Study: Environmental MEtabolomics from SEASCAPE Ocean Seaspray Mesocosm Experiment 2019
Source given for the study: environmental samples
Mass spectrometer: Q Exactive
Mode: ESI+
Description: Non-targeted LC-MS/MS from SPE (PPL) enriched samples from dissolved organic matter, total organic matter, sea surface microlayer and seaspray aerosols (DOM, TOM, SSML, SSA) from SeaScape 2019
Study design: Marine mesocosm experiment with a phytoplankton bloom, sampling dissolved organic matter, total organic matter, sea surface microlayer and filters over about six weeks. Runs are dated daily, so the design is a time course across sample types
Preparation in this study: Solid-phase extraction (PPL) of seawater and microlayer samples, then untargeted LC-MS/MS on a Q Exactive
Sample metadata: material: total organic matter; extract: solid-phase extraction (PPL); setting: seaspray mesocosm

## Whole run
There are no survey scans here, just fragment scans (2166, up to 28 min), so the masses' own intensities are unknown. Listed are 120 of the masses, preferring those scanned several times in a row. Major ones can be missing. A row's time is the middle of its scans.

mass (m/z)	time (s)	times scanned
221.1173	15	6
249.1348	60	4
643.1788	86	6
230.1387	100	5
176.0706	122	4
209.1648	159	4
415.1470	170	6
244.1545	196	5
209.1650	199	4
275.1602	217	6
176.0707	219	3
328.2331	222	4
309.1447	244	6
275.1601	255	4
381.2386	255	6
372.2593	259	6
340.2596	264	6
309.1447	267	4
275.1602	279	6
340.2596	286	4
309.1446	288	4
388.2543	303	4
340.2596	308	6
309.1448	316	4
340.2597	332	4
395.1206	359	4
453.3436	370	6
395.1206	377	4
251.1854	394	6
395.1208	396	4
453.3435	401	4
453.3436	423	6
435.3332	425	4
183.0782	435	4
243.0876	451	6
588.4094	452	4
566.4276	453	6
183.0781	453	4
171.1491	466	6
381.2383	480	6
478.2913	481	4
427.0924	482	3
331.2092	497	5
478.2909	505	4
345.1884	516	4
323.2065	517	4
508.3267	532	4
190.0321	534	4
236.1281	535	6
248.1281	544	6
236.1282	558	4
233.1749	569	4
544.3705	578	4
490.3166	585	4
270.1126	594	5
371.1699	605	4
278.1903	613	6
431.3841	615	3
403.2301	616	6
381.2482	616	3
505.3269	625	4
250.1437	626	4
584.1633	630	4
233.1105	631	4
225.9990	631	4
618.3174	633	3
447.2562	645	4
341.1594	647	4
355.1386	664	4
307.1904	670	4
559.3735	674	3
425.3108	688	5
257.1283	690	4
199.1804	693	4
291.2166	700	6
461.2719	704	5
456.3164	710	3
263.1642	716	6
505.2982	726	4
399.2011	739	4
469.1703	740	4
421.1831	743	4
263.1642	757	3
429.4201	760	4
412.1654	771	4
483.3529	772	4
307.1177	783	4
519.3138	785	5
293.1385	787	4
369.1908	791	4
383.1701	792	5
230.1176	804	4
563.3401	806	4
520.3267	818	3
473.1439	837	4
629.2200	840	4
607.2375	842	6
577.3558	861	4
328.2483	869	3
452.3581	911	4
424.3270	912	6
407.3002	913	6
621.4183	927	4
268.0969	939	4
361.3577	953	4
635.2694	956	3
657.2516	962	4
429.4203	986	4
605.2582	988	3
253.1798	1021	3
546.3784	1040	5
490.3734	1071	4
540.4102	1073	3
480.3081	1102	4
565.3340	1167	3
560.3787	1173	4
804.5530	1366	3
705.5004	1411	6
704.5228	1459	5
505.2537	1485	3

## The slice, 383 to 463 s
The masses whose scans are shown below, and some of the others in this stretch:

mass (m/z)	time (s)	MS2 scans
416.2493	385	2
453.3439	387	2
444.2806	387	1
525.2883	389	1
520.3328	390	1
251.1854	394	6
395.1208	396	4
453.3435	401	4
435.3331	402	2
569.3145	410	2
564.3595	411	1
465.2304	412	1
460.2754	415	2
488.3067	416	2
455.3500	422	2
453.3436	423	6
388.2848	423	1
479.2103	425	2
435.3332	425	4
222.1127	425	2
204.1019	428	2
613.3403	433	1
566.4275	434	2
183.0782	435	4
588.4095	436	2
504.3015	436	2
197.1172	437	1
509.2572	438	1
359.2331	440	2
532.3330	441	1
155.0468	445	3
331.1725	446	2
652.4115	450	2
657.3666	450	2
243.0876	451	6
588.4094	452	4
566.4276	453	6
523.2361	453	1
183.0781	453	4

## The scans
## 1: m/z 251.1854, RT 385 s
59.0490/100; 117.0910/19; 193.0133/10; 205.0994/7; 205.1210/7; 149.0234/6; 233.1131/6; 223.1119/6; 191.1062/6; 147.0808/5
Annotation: Tentatively Tetrapropylene glycol, CC(O)COC(C)COC(C)COC(C)CO (C12H26O5, [M+H]+). Likely class: Organooxygen compounds.
Peak formulas, by exact mass: 117.0910: C6H13O2+; 59.0490: C3H7O+
Candidates for C12H26O5 [M+H]+, with the chance of each: Tetrapropylene glycol, CC(O)COC(C)COC(C)COC(C)CO, p=0.68; none of these, p=0.32

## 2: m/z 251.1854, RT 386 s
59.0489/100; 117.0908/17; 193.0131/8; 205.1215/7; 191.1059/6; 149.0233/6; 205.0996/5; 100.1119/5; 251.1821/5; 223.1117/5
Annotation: [M+H]+ of C12H26O5, probably Tetrapropylene glycol, CC(O)COC(C)COC(C)COC(C)CO. Likely class: Organooxygen compounds.
Peak formulas, by exact mass: 117.0908: C6H13O2+; 59.0489: C3H7O+
Candidates for C12H26O5 [M+H]+, with the chance of each: Tetrapropylene glycol, CC(O)COC(C)COC(C)COC(C)CO, p=0.71; none of these, p=0.29

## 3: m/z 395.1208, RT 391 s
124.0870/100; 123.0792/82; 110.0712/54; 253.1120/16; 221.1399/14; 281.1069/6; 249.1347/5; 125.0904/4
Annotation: Small ions: 124.0870 C6H10N3+, 110.0712 C5H8N3+. Tentative formulas, best first: C17H23N4O3S2+ 0.40. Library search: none.

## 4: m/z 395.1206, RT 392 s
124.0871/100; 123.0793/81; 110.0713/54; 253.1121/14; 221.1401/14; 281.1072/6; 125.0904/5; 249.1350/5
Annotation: Tentative formulas, best first: C17H23N4O3S2+ 0.54. If right, neutral C17H22N4O3S2, [M+H]+. If C17H23N4O3S2+: fragment formulas: 281.1072 C12H17N4O2S+, 253.1121 C11H17N4OS+, 249.1350 C12H17N4O2+, 124.0871 C6H10N3+, 110.0713 C5H8N3+. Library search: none.

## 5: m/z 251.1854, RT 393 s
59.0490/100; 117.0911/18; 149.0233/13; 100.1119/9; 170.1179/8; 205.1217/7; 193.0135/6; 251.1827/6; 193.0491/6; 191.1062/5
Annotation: Tentatively Tetrapropylene glycol, CC(O)COC(C)COC(C)COC(C)CO (C12H26O5, [M+H]+). Likely class: Organooxygen compounds.
Peak formulas, by exact mass: 251.1827: precursor; 117.0911: C6H13O2+; 59.0490: C3H7O+
Candidates for C12H26O5 [M+H]+, with the chance of each: Tetrapropylene glycol, CC(O)COC(C)COC(C)COC(C)CO, p=0.68; none of these, p=0.32

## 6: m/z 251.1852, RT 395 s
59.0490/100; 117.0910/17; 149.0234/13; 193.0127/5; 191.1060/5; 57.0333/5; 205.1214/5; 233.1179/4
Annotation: Tentatively Tetrapropylene glycol, CC(O)COC(C)COC(C)COC(C)CO (C12H26O5, [M+H]+). Likely class: Organooxygen compounds.
Peak formulas, by exact mass: 117.0910: C6H13O2+; 59.0490: C3H7O+; 57.0333: C3H5O+
Candidates for C12H26O5 [M+H]+, with the chance of each: Tetrapropylene glycol, CC(O)COC(C)COC(C)COC(C)CO, p=0.68; CC(O)COC(C)COCC(C)OCC(C)O, p=0.03; 1-[2-[2-(2-hydroxypropoxy)propoxy]propoxy]propan-2-ol, CC(O)COCC(C)OCC(C)OCC(C)O, p=0.03; none of these, p=0.26

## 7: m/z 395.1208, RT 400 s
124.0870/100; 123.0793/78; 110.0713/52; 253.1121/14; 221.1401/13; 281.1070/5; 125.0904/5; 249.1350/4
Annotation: Small ions: 124.0870 C6H10N3+, 110.0713 C5H8N3+. Tentative formulas, best first: C17H23N4O3S2+ 0.30. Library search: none.

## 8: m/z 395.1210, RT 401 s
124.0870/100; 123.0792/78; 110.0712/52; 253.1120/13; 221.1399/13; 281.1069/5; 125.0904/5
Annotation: Small ions: 124.0870 C6H10N3+, 110.0712 C5H8N3+. Tentative formulas, best first: C17H23N4O3S2+ 0.12. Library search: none.

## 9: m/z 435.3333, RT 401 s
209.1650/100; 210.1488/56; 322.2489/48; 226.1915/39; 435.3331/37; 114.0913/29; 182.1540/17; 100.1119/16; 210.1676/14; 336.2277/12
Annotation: Ion C24H43N4O3+, likely [M+H]+ of C24H42N4O3; structure open.
Peak formulas, by exact mass: 435.3331: precursor; 336.2277: C18H30N3O3+; 322.2489: C18H32N3O2+; 226.1915: C12H24N3O+; 210.1488: C12H20NO2+; 209.1650: C12H21N2O+; 182.1540: C11H20NO+; 114.0913: C6H12NO+; 100.1119: C6H14N+

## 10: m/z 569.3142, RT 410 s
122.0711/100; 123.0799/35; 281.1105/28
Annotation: dodecaethylene glycol, OCCOCCOCCOCCOCCOCCOCCOCCOCCOCCOCCOCCO; C24H50O13, [M+Na]+. No standard was run. Likely class: Organooxygen compounds. Another ion of the same compound would help confirm this.
Peak formulas, by exact mass: 123.0799: C8H11O+

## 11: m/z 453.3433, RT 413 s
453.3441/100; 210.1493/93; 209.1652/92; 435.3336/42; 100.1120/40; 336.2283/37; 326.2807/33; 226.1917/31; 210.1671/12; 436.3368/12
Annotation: The ion is C24H45N4O4+. Likely class: Lactams.
Peak formulas, by exact mass: 453.3441: precursor; 435.3336: C24H43N4O3+; 336.2283: C18H30N3O3+; 326.2807: C18H36N3O2+; 226.1917: C12H24N3O+; 210.1493: C12H20NO2+; 209.1652: C12H21N2O+; 100.1120: C6H14N+

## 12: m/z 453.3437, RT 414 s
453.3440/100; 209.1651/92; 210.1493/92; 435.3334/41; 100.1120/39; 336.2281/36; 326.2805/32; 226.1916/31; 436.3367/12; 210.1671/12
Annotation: The ion is C24H45N4O4+. Likely class: Lactams.
Peak formulas, by exact mass: 453.3440: precursor; 435.3334: C24H43N4O3+; 336.2281: C18H30N3O3+; 326.2805: C18H36N3O2+; 226.1916: C12H24N3O+; 210.1493: C12H20NO2+; 209.1651: C12H21N2O+; 100.1120: C6H14N+

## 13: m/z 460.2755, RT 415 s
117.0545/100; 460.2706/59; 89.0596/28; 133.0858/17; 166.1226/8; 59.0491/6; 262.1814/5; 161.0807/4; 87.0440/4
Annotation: Tentative formulas, best first: C19H42NO11+ 0.60. If C19H42NO11+: peaks explained: 166.1226 C10H16NO+, 161.0807 C7H13O4+, 133.0858 C6H13O3+, 117.0545 C5H9O3+, 89.0596 C4H9O2+, 87.0440 C4H7O2+, 59.0491 C3H7O+. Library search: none.

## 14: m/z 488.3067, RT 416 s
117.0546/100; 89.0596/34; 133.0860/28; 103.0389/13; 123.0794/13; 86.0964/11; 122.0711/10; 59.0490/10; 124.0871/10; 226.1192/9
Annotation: Ion C21H46NO11+, likely [M+NH4]+ of C21H42O11; structure open. Likely class: Carboxylic acids and derivatives.
Peak formulas, by exact mass: 133.0860: C6H13O3+; 117.0546: C5H9O3+; 103.0389: C4H7O3+; 89.0596: C4H9O2+; 59.0490: C3H7O+
Candidates for C21H42O11 [M+NH4]+, with the chance of each: CCOCCOCCOCCOCCOCCOCCOCCOCCOCC(=O)OC, p=0.37; CCOC(=O)CCOCCOCCOCCOCCOCCOCCOCCOCCO, p=0.25; none of these, p=0.38

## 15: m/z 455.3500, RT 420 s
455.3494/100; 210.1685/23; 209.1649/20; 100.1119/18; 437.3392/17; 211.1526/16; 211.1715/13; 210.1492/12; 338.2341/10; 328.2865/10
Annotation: Best ion formula, uncertain: C24H45N4O4+. The selected precursor is its M+2 isotope peak.

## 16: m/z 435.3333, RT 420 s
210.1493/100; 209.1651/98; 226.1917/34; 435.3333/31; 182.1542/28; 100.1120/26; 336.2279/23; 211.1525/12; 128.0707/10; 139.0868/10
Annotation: Ion C24H43N4O3+, likely [M+H]+ of C24H42N4O3; structure open.
Peak formulas, by exact mass: 435.3333: precursor; 336.2279: C18H30N3O3+; 226.1917: C12H24N3O+; 210.1493: C12H20NO2+; 209.1651: C12H21N2O+; 182.1542: C11H20NO+; 139.0868: C7H11N2O+; 128.0707: C6H10NO2+; 100.1120: C6H14N+

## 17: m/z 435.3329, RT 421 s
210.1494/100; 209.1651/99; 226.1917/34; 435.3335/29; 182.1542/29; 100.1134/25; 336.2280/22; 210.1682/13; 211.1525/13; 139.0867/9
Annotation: Ion C24H43N4O3+, likely [M+H]+ of C24H42N4O3; structure open.
Peak formulas, by exact mass: 435.3335: precursor; 336.2280: C18H30N3O3+; 226.1917: C12H24N3O+; 210.1494: C12H20NO2+; 209.1651: C12H21N2O+; 182.1542: C11H20NO+; 139.0867: C7H11N2O+

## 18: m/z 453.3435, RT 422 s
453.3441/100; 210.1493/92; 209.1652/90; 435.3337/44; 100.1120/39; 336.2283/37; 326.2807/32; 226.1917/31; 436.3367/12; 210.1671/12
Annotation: The ion is C24H45N4O4+. Likely class: Lactams.
Peak formulas, by exact mass: 453.3441: precursor; 435.3337: C24H43N4O3+; 336.2283: C18H30N3O3+; 326.2807: C18H36N3O2+; 226.1917: C12H24N3O+; 210.1493: C12H20NO2+; 209.1652: C12H21N2O+; 100.1120: C6H14N+

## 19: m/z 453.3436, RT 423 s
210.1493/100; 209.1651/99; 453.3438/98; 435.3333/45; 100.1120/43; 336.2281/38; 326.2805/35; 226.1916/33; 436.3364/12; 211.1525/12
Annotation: The ion is C24H45N4O4+. Likely class: Lactams.
Peak formulas, by exact mass: 453.3438: precursor; 435.3333: C24H43N4O3+; 336.2281: C18H30N3O3+; 326.2805: C18H36N3O2+; 226.1916: C12H24N3O+; 210.1493: C12H20NO2+; 209.1651: C12H21N2O+; 100.1120: C6H14N+

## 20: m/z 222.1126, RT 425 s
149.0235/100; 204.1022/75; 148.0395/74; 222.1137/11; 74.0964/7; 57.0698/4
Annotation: Ion C12H16NO3+, likely [M+H]+ of C12H15NO3; structure open. Likely class: Benzene and substituted derivatives.
Peak formulas, by exact mass: 222.1137: precursor; 204.1022: C12H14NO2+; 149.0235: C8H5O3+; 148.0395: C8H6NO2+; 74.0964: C4H12N+; 57.0698: C4H9+
Candidates for C12H15NO3 [M+H]+, with the chance of each: 2-(butylcarbamoyl)benzoic acid, CCCCNC(=O)c1ccccc1C(=O)O, p=0.12; 2-(2-methylpropylcarbamoyl)benzoic acid, CC(C)CNC(=O)c1ccccc1C(=O)O, p=0.09; none of these, p=0.79

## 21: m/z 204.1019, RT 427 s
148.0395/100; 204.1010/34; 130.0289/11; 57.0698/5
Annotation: Comes out with scan 20, and together they fit one molecule, C12H15NO3, as [M+H]+ there and [M+H-H2O]+ here. That would make the ion C12H14NO2+.
Peak formulas, by exact mass: 204.1010: precursor; 148.0395: C8H6NO2+; 57.0698: C4H9+
Candidates for C12H13NO2 [M+H]+, with the chance of each: 2-Butyl-1H-isoindole-1,3(2H)-dione, CCCCN1C(=O)c2ccccc2C1=O, p=0.22; 2-(2-methylpropyl)isoindole-1,3-dione, CC(C)CN1C(=O)c2ccccc2C1=O, p=0.11; none of these, p=0.67

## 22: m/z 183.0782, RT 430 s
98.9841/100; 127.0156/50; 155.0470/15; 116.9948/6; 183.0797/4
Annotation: Triethyl phosphate, CCOP(=O)(OCC)OCC; C6H15O4P, [M+H]+. No standard was run. Likely class: Organic phosphoric acids and derivatives.
Peak formulas, by exact mass: 183.0797: precursor; 155.0470: C4H12O4P+; 127.0156: C2H8O4P+; 98.9841: H4O4P+
Candidates for C6H15O4P [M+H]+, with the chance of each: Triethyl phosphate, CCOP(=O)(OCC)OCC, p=0.98; none of these, p=0.02

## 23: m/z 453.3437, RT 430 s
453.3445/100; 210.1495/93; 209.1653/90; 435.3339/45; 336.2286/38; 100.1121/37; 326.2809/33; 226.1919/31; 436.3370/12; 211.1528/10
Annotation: The ion is C24H45N4O4+. Likely class: Lactams.
Peak formulas, by exact mass: 453.3445: precursor; 435.3339: C24H43N4O3+; 336.2286: C18H30N3O3+; 326.2809: C18H36N3O2+; 226.1919: C12H24N3O+; 210.1495: C12H20NO2+; 209.1653: C12H21N2O+; 100.1121: C6H14N+

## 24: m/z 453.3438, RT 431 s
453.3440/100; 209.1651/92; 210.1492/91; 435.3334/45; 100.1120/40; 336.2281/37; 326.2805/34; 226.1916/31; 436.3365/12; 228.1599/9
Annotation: The ion is C24H45N4O4+. Likely class: Lactams.
Peak formulas, by exact mass: 453.3440: precursor; 435.3334: C24H43N4O3+; 336.2281: C18H30N3O3+; 326.2805: C18H36N3O2+; 228.1599: C12H22NO3+; 226.1916: C12H24N3O+; 210.1492: C12H20NO2+; 209.1651: C12H21N2O+; 100.1120: C6H14N+

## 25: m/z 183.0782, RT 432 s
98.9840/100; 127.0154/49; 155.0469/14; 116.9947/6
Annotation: Triethyl phosphate, CCOP(=O)(OCC)OCC; C6H15O4P, [M+H]+. No standard was run. Likely class: Organic phosphoric acids and derivatives.
Peak formulas, by exact mass: 155.0469: C4H12O4P+; 127.0154: C2H8O4P+; 98.9840: H4O4P+
Candidates for C6H15O4P [M+H]+, with the chance of each: Triethyl phosphate, CCOP(=O)(OCC)OCC, p=0.98; none of these, p=0.02

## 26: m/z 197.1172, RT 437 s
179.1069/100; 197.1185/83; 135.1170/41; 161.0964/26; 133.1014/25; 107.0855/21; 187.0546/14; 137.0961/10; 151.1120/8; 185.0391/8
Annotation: Tentative: Loliolide (C11H16O3, [M+H]+), CC1(C)CC(O)CC2(C)OC(=O)C=C12, or a close isomer. Belongs to Organoheterocyclic compounds > Benzofurans.
Peak formulas, by exact mass: 197.1185: precursor; 179.1069: C11H15O2+; 161.0964: C11H13O+; 151.1120: C10H15O+; 137.0961: C9H13O+; 135.1170: C10H15+; 133.1014: C10H13+; 107.0855: C8H11+

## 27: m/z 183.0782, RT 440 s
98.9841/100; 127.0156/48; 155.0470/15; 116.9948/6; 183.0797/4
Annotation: Triethyl phosphate, CCOP(=O)(OCC)OCC; C6H15O4P, [M+H]+. No standard was run. Likely class: Organic phosphoric acids and derivatives.
Peak formulas, by exact mass: 183.0797: precursor; 155.0470: C4H12O4P+; 127.0156: C2H8O4P+; 98.9841: H4O4P+
Candidates for C6H15O4P [M+H]+, with the chance of each: Triethyl phosphate, CCOP(=O)(OCC)OCC, p=0.98; none of these, p=0.02

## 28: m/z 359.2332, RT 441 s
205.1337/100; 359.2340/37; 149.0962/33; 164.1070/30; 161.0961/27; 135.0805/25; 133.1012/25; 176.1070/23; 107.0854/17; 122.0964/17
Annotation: The ion is C21H31N2O3+.
Peak formulas, by exact mass: 359.2340: precursor; 205.1337: C12H17N2O+; 176.1070: C11H14NO+; 164.1070: C10H14NO+; 161.0961: C11H13O+; 149.0962: C10H13O+; 135.0805: C9H11O+; 133.1012: C10H13+; 122.0964: C8H12N+; 107.0854: C8H11+

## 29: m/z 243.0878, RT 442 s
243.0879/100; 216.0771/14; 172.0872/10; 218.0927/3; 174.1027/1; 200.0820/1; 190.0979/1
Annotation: lumichrome, Cc1cc2nc3[nH]c(=O)[nH]c(=O)c3nc2cc1C; C12H10N4O2, [M+H]+. No standard was run. Likely class: Pteridines and derivatives.
Peak formulas, by exact mass: 243.0879: precursor; 216.0771: C11H10N3O2+; 200.0820: C11H10N3O+; 172.0872: C10H10N3+
Candidates for C12H10N4O2 [M+H]+, with the chance of each: lumichrome, Cc1cc2nc3[nH]c(=O)[nH]c(=O)c3nc2cc1C, p=0.94; none of these, p=0.06

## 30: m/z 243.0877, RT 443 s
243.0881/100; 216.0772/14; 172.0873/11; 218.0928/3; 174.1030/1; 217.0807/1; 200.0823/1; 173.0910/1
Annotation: C12H10N4O2, seen as [M+H]+. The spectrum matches lumichrome, Cc1cc2nc3[nH]c(=O)[nH]c(=O)c3nc2cc1C (MSI level 2). Compound class: Organoheterocyclic compounds > Pteridines and derivatives.
Peak formulas, by exact mass: 243.0881: precursor; 216.0772: C11H10N3O2+; 200.0823: C11H10N3O+; 172.0873: C10H10N3+

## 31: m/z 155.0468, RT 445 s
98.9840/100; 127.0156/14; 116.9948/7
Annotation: The ion is C4H12O4P+. Likely class: Organic phosphoric acids and derivatives. May be an in-source fragment.
Peak formulas, by exact mass: 127.0156: C2H8O4P+; 98.9840: H4O4P+

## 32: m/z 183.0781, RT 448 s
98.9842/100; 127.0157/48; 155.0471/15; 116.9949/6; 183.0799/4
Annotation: Triethyl phosphate, CCOP(=O)(OCC)OCC; C6H15O4P, [M+H]+. No standard was run. Likely class: Organic phosphoric acids and derivatives.
Peak formulas, by exact mass: 183.0799: precursor; 155.0471: C4H12O4P+; 127.0157: C2H8O4P+; 98.9842: H4O4P+
Candidates for C6H15O4P [M+H]+, with the chance of each: Triethyl phosphate, CCOP(=O)(OCC)OCC, p=0.98; none of these, p=0.02

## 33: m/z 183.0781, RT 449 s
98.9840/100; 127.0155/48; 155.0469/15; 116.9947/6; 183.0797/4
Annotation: Triethyl phosphate, CCOP(=O)(OCC)OCC; C6H15O4P, [M+H]+. No standard was run. Likely class: Organic phosphoric acids and derivatives.
Peak formulas, by exact mass: 183.0797: precursor; 155.0469: C4H12O4P+; 127.0155: C2H8O4P+; 98.9840: H4O4P+
Candidates for C6H15O4P [M+H]+, with the chance of each: Triethyl phosphate, CCOP(=O)(OCC)OCC, p=0.98; none of these, p=0.02

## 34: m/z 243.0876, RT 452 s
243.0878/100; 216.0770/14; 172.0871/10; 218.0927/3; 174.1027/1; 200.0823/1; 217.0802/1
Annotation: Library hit: lumichrome; C12H10N4O2; [M+H]+; Cc1cc2nc3[nH]c(=O)[nH]c(=O)c3nc2cc1C. Belongs to Pteridines and derivatives.
Peak formulas, by exact mass: 243.0878: precursor; 216.0770: C11H10N3O2+; 200.0823: C11H10N3O+; 172.0871: C10H10N3+

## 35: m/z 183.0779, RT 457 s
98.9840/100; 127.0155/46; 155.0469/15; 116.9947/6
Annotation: Triethyl phosphate, CCOP(=O)(OCC)OCC; C6H15O4P, [M+H]+. No standard was run. Likely class: Organic phosphoric acids and derivatives.
Peak formulas, by exact mass: 155.0469: C4H12O4P+; 127.0155: C2H8O4P+; 98.9840: H4O4P+
Candidates for C6H15O4P [M+H]+, with the chance of each: Triethyl phosphate, CCOP(=O)(OCC)OCC, p=0.98; none of these, p=0.02

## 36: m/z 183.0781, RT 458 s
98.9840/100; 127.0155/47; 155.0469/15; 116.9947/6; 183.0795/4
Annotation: Triethyl phosphate, CCOP(=O)(OCC)OCC; C6H15O4P, [M+H]+. No standard was run. Likely class: Organic phosphoric acids and derivatives.
Peak formulas, by exact mass: 183.0795: precursor; 155.0469: C4H12O4P+; 127.0155: C2H8O4P+; 98.9840: H4O4P+
Candidates for C6H15O4P [M+H]+, with the chance of each: Triethyl phosphate, CCOP(=O)(OCC)OCC, p=0.98; none of these, p=0.02

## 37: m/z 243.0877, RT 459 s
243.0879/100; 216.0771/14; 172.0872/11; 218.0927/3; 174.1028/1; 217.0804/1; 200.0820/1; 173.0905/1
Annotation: Neutral formula C12H10N4O2 ([M+H]+); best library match lumichrome, SMILES Cc1cc2nc3[nH]c(=O)[nH]c(=O)c3nc2cc1C. (Organoheterocyclic compounds > Pteridines and derivatives).
Peak formulas, by exact mass: 243.0879: precursor; 216.0771: C11H10N3O2+; 200.0820: C11H10N3O+; 172.0872: C10H10N3+

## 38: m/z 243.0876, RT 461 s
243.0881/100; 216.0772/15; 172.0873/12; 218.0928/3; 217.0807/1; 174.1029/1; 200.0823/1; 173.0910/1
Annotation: [M+H]+, C12H10N4O2, Cc1cc2nc3[nH]c(=O)[nH]c(=O)c3nc2cc1C, lumichrome [level 2]. Compound class: Organoheterocyclic compounds > Pteridines and derivatives.
Peak formulas, by exact mass: 243.0881: precursor; 216.0772: C11H10N3O2+; 200.0823: C11H10N3O+; 172.0873: C10H10N3+

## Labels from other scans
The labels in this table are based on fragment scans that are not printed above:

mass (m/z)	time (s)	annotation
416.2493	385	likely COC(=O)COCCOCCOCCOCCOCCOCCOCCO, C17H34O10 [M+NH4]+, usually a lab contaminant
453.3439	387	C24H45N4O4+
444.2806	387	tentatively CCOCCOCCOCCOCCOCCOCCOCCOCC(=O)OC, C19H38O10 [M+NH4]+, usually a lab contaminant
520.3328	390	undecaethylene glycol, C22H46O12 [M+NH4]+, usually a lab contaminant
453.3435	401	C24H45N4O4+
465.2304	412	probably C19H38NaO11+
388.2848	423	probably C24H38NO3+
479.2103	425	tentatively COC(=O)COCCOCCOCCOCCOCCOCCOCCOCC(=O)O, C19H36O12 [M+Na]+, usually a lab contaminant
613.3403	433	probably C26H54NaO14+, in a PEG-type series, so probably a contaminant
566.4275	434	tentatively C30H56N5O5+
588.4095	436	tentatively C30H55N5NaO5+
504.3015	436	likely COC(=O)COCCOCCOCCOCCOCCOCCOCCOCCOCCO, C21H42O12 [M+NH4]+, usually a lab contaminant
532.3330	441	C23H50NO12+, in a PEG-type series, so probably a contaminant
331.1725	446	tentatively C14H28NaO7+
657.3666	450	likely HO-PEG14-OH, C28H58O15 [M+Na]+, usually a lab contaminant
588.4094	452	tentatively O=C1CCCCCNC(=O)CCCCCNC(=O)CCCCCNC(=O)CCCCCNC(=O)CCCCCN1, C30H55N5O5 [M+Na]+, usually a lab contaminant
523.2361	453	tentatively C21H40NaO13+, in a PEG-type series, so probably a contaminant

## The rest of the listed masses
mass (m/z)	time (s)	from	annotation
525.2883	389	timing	probably [M+Na]+ of the molecule that gives 520.3328 (undecaethylene glycol), usually a lab contaminant
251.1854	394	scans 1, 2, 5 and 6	likely Tetrapropylene glycol, C12H26O5 [M+H]+, usually a lab contaminant
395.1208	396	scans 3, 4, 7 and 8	not assigned
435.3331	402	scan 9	probably C24H42N4O3 [M+H]+
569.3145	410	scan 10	likely dodecaethylene glycol, C24H50O13 [M+Na]+, usually a lab contaminant
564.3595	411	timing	probably [M+NH4]+ of the molecule that gives 569.3145 (likely dodecaethylene glycol), usually a lab contaminant
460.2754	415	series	likely a PEG-type polymer or detergent, one of a series with steps of C2H4O
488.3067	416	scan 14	probably C21H42O11 [M+NH4]+, in a PEG-type series, so probably a contaminant
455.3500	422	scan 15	perhaps an isotope peak of C24H45N4O4+
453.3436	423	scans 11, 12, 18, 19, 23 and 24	C24H45N4O4+
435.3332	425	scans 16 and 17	probably C24H42N4O3 [M+H]+
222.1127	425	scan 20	probably C12H15NO3 [M+H]+
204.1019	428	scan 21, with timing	probably [M+H-H2O]+ of the molecule that gives 222.1127 (C12H15NO3)
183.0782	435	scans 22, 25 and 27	Triethyl phosphate, C6H15O4P [M+H]+, usually a lab contaminant
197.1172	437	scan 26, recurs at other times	tentatively Loliolide or an isomer, C11H16O3 [M+H]+ (perhaps background, or a peak's tail)
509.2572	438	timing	probably [M+Na]+ of the molecule that gives 504.3015 (likely COC(=O)COCCOCCOCCOCCOCCOCCOCCOCCOCCO), usually a lab contaminant
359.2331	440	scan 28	C21H31N2O3+
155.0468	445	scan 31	C4H12O4P+
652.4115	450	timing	probably [M+NH4]+ of the molecule that gives 657.3666 (likely HO-PEG14-OH), usually a lab contaminant
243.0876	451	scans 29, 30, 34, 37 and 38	lumichrome, C12H10N4O2 [M+H]+
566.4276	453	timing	probably [M+H]+ of the molecule that gives 588.4094 (C30H55N5O5), usually a lab contaminant
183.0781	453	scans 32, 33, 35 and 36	Triethyl phosphate, C6H15O4P [M+H]+, usually a lab contaminant

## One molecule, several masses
- At 390 s, 2 masses probably come from one molecule, undecaethylene glycol (C22H46O12), usually a lab contaminant: 520.3328 [M+NH4]+ and 525.2883 [M+Na]+.
- At 410 s, 2 masses probably come from one molecule, likely dodecaethylene glycol (C24H50O13), usually a lab contaminant: 569.3145 [M+Na]+ and 564.3595 [M+NH4]+.
- At 425 s, 2 masses probably come from one molecule, C12H15NO3: 222.1127 [M+H]+ and 204.1019 [M+H-H2O]+.
- At 436 s, 2 masses probably come from one molecule, likely COC(=O)COCCOCCOCCOCCOCCOCCOCCOCCOCCO (C21H42O12), usually a lab contaminant: 504.3015 [M+NH4]+ and 509.2572 [M+Na]+.
- At 450 s, 2 masses probably come from one molecule, likely HO-PEG14-OH (C28H58O15), usually a lab contaminant: 657.3666 [M+Na]+ and 652.4115 [M+NH4]+.
- At 452 s, 2 masses probably come from one molecule, tentatively O=C1CCCCCNC(=O)CCCCCNC(=O)CCCCCNC(=O)CCCCCNC(=O)CCCCCN1 (C30H55N5O5), usually a lab contaminant: 588.4094 [M+Na]+ and 566.4276 [M+H]+.